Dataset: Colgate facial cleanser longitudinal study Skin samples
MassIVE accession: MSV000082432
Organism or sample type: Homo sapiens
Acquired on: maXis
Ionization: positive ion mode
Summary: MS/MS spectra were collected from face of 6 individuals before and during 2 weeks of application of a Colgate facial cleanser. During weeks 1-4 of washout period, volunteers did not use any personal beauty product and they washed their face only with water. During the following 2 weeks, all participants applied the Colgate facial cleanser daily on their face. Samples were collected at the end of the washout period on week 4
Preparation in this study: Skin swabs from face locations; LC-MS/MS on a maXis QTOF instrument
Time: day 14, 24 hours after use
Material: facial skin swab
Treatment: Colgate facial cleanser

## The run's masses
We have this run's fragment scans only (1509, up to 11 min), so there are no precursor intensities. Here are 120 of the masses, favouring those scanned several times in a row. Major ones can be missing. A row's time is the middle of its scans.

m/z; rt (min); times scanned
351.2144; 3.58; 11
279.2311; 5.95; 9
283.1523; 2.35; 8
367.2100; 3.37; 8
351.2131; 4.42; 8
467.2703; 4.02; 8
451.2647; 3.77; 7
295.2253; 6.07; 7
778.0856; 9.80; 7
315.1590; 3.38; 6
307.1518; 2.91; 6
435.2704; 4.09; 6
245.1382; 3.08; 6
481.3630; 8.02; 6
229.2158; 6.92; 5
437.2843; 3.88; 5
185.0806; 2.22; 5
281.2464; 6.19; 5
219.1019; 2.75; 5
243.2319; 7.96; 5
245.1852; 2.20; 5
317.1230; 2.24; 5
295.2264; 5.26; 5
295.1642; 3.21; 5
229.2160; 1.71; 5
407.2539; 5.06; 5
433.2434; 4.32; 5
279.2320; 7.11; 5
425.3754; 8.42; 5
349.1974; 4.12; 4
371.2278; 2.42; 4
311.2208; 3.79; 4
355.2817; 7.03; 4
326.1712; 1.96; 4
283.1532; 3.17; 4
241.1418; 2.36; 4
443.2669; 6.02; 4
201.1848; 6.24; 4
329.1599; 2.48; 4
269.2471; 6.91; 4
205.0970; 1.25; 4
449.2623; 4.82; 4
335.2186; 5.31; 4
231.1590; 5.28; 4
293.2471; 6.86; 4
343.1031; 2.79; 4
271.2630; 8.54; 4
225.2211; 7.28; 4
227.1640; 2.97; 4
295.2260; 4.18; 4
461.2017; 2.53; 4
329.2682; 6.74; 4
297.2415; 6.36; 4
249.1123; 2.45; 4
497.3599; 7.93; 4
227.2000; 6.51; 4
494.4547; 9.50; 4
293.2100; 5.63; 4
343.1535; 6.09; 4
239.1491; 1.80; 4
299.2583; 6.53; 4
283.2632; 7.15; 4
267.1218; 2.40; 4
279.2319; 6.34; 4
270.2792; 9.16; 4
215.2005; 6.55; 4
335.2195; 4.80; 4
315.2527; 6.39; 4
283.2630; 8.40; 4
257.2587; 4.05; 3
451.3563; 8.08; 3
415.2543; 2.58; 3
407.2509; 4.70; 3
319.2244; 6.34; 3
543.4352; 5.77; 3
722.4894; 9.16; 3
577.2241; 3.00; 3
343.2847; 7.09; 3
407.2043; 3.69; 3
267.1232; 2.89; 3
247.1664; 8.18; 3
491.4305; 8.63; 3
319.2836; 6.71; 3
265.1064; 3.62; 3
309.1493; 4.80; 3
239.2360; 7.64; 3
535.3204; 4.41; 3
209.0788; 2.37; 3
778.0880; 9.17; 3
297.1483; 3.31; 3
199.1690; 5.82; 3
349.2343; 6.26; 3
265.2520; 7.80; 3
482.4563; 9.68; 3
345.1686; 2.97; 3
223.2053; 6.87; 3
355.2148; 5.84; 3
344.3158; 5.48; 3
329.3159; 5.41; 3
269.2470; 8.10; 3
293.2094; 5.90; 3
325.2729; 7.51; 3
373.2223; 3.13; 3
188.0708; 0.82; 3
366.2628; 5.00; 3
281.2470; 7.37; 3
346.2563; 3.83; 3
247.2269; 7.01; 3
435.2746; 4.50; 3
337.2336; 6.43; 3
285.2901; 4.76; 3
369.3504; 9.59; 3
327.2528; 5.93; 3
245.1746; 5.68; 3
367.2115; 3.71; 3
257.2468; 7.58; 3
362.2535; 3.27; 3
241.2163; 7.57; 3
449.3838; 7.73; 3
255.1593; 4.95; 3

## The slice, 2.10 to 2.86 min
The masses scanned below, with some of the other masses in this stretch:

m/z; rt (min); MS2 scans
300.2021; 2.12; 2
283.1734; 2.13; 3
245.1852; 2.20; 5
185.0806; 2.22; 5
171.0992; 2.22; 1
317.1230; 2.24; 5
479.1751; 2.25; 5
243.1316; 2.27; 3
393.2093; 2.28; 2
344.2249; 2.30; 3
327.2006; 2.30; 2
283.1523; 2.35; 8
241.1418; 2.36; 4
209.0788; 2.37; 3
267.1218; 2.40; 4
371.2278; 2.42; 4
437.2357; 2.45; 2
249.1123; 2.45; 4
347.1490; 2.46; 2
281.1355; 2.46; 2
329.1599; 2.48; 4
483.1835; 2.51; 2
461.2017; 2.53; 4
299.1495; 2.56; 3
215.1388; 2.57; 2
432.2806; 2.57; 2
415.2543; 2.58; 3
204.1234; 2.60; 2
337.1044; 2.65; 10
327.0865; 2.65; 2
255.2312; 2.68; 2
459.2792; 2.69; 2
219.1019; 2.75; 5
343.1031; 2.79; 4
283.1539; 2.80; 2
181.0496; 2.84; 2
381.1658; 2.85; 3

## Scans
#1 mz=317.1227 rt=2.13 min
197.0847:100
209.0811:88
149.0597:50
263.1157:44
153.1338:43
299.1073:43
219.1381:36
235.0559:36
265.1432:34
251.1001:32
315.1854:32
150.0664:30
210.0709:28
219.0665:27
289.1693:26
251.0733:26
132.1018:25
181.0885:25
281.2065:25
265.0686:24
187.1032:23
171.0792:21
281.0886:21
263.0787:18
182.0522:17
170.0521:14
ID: Ion formula probably C14H21O8+. This scan alone may not settle the call. Some main peaks are unassigned, so the spectrum may be mixed.

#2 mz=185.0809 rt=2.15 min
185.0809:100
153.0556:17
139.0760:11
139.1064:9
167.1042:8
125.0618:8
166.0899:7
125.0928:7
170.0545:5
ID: C9H13O4+; most likely C9H12O4 as [M+H]+. No structure assigned.

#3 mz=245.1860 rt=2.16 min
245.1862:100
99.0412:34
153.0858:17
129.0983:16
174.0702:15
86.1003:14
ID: Composition C12H25N2O3+; not identified further. This scan alone may not settle the call.

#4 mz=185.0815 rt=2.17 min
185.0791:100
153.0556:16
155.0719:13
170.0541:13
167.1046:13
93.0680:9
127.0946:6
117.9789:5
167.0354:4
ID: Composition C9H13O4+; not identified further. This scan alone may not settle the call.

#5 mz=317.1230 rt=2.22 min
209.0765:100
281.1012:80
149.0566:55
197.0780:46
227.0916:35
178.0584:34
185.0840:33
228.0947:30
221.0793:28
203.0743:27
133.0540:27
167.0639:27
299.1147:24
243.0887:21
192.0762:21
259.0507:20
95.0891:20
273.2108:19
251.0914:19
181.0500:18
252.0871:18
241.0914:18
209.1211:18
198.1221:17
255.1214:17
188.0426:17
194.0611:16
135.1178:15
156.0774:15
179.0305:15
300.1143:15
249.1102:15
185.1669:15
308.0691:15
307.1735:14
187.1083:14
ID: Composition C14H21O8+; not identified further. This scan alone may not settle the call. Some main peaks are unassigned, so the spectrum may be mixed.

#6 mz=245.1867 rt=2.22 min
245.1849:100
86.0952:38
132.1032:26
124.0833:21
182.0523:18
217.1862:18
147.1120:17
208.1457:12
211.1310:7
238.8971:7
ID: C12H25N2O3+; most likely C12H24N2O3 as [M+H]+. No structure assigned.

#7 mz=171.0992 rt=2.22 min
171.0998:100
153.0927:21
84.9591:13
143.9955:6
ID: Ion formula probably C7H16NaO3+. Another ion of the same compound would help confirm this.

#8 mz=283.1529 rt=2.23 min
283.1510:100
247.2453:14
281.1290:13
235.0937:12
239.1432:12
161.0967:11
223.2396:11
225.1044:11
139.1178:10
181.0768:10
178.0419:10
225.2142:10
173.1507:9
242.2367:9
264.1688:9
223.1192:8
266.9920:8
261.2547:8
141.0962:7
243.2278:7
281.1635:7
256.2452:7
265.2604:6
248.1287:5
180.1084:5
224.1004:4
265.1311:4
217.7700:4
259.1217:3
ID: Composition C15H23O5+; not identified further. This scan alone may not settle the call.

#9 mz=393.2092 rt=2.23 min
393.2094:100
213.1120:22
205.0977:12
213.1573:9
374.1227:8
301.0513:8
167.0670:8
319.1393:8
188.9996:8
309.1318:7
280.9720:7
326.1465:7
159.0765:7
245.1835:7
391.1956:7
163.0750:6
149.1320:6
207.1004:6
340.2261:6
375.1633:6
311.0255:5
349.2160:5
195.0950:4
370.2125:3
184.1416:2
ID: Ion formula probably C16H34NaO9+. Another ion of the same compound would help confirm this.

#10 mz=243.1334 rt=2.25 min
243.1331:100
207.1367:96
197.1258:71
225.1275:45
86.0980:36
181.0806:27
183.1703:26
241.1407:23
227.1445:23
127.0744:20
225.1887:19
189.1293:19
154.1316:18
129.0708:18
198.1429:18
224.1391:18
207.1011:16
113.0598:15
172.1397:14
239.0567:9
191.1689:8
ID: Composition C11H19N2O4+; not identified further. This scan alone may not settle the call. Some main peaks are unassigned, so the spectrum may be mixed.

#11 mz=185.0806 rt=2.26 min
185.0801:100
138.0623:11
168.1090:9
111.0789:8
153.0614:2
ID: Ion formula probably C9H13O4+. May be an in-source fragment.

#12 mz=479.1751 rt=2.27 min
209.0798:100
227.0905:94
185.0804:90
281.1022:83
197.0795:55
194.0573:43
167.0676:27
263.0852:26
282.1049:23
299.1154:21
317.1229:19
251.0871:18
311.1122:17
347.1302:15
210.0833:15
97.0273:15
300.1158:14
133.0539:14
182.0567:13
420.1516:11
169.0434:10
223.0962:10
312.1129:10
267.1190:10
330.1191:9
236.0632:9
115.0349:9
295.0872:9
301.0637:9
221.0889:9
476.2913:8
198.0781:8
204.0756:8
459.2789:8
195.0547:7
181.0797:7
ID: Likely Kelampayoside A, COc1cc(OC2OC(COC3OCC(O)(CO)C3O)C(O)C(O)C2O)cc(OC)c1OC or a close isomer (C20H30O13, [M+H]+). Confidence 0.85. Class: Organooxygen compounds.
Possible structures for C20H30O13 [M+H]+ (probability):
  Kelampayoside A, COc1cc(OC2OC(COC3OCC(O)(CO)C3O)C(O)C(O)C2O)cc(OC)c1OC 0.23
  COc1cc(OC2OC(COC3OCC(O)C(O)C3O)C(O)C(O)C2O)cc(OC)c1OC 0.03
  none of these 0.74
Peak assignments:
  97.0273 C5H5O2+
  185.0804 C9H13O4+
  197.0795 C10H13O4+
  209.0798 C11H13O4+
  223.0962 C12H15O4+
  227.0905 C11H15O5+
  281.1022 C14H17O6+ (C6H14O7 lost)
  311.1122 C15H19O7+ (C5H12O6 lost)
  317.1229 C14H21O8+ (C6H10O5 lost)
  347.1302 C15H23O9+ (C5H8O4 lost)

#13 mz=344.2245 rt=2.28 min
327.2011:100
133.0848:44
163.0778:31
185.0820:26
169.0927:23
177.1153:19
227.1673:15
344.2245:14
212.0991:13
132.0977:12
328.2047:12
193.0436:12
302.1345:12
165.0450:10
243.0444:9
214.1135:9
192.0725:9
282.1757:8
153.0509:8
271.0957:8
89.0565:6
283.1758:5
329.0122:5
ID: Tentatively heptaethylene glycol, OCCOCCOCCOCCOCCOCCOCCO (C14H30O8, [M+NH4]+). This scan alone may not settle the call. Confidence 0.54.
Possible structures for C14H30O8 [M+NH4]+ (probability):
  heptaethylene glycol, OCCOCCOCCOCCOCCOCCOCCO 0.54
  none of these 0.46
Peak assignments:
  133.0848 C6H13O3+
  185.0820 C9H13O4+
  283.1758 C12H27O7+ (C2H7NO lost)
  327.2011 C14H31O8+ (NH3 lost)
  344.2245 C14H34NO8+ precursor

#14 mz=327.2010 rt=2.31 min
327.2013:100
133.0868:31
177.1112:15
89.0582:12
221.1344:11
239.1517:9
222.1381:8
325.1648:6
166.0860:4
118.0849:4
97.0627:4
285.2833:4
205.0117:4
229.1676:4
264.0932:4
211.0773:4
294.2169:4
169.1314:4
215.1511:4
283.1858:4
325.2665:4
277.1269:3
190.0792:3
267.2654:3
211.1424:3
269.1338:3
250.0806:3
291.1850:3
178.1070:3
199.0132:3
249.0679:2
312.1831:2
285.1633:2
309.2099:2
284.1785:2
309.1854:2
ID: Appears at about the same time as scan 13, and the two masses fit one molecule, C14H30O8, as [M+NH4]+ there and [M+H]+ here. Tentatively heptaethylene glycol, OCCOCCOCCOCCOCCOCCOCCO (C14H30O8, [M+H]+).

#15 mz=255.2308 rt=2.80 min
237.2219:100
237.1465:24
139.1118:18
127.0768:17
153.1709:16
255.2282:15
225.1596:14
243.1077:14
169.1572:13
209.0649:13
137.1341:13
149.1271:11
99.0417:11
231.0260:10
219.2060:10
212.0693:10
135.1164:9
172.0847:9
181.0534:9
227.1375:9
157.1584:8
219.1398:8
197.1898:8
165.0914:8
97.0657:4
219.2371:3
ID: C16H31O2+; most likely C16H30O2 as [M+H]+. No structure assigned.

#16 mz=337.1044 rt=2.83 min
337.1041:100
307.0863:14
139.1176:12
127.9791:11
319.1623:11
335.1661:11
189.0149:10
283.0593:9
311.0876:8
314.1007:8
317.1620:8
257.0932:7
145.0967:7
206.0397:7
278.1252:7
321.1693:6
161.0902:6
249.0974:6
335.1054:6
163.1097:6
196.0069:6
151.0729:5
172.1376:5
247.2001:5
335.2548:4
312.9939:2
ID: Ion formula probably C18H18NaO5+. Another ion of the same compound would help confirm this.

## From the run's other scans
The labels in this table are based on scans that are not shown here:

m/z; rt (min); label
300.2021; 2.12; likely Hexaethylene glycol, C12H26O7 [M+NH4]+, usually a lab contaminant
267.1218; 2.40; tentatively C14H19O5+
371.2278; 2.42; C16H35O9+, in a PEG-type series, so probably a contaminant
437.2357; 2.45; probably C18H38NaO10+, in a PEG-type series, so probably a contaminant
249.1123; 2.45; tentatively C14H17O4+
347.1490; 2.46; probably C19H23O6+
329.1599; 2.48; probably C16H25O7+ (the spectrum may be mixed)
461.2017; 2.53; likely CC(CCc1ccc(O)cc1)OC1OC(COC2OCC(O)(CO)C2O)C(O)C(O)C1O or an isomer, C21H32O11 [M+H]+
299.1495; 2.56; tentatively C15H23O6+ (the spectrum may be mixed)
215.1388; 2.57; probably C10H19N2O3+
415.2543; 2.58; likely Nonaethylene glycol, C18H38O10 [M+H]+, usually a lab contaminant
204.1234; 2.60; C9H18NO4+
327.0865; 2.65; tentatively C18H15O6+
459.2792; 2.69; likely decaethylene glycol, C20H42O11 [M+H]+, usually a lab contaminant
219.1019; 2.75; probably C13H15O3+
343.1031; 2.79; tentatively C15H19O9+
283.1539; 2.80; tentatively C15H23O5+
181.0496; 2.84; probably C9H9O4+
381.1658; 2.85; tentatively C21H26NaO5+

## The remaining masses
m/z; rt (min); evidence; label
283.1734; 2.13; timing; probably [M+H]+ of the molecule that gives 300.2021 (likely Hexaethylene glycol), usually a lab contaminant
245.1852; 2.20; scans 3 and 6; probably C12H24N2O3 [M+H]+
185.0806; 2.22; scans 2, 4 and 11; probably C9H12O4 [M+H]+
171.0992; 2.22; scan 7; tentatively C7H16NaO3+
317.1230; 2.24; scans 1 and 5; tentatively C14H21O8+ (the spectrum may be mixed)
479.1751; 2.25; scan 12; likely Kelampayoside A or an isomer, C20H30O13 [M+H]+
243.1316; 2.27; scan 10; probably C11H19N2O4+ (the spectrum may be mixed)
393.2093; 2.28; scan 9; tentatively C16H34NaO9+, in a PEG-type series, so probably a contaminant
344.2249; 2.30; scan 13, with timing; probably [M+NH4]+ of the molecule that gives 327.2006 (tentatively heptaethylene glycol), usually a lab contaminant
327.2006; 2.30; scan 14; tentatively heptaethylene glycol, C14H30O8 [M+H]+, usually a lab contaminant
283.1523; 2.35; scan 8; probably C15H23O5+
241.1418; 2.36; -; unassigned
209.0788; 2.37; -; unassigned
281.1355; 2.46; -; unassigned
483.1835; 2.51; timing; probably [M+Na]+ of the molecule that gives 461.2017 (C21H32O11)
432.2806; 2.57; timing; probably [M+NH4]+ of the molecule that gives 415.2543 (likely Nonaethylene glycol), usually a lab contaminant
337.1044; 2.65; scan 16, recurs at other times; tentatively C18H18NaO5+ (perhaps background, or a peak's tail)
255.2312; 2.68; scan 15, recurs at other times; probably C16H30O2 [M+H]+ (perhaps background, or a peak's tail)

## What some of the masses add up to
- At 2.12 min, 2 masses probably come from one molecule, likely Hexaethylene glycol (C12H26O7), usually a lab contaminant: 300.2021 [M+NH4]+ and 283.1734 [M+H]+.
- At 2.30 min, 2 masses probably come from one molecule, tentatively heptaethylene glycol (C14H30O8), usually a lab contaminant: 327.2006 [M+H]+ and 344.2249 [M+NH4]+.
- At 2.53 min, 2 masses probably come from one molecule, likely CC(CCc1ccc(O)cc1)OC1OC(COC2OCC(O)(CO)C2O)C(O)C(O)C1O or an isomer (C21H32O11): 461.2017 [M+H]+ and 483.1835 [M+Na]+.
- At 2.58 min, 2 masses probably come from one molecule, likely Nonaethylene glycol (C18H38O10), usually a lab contaminant: 415.2543 [M+H]+ and 432.2806 [M+NH4]+.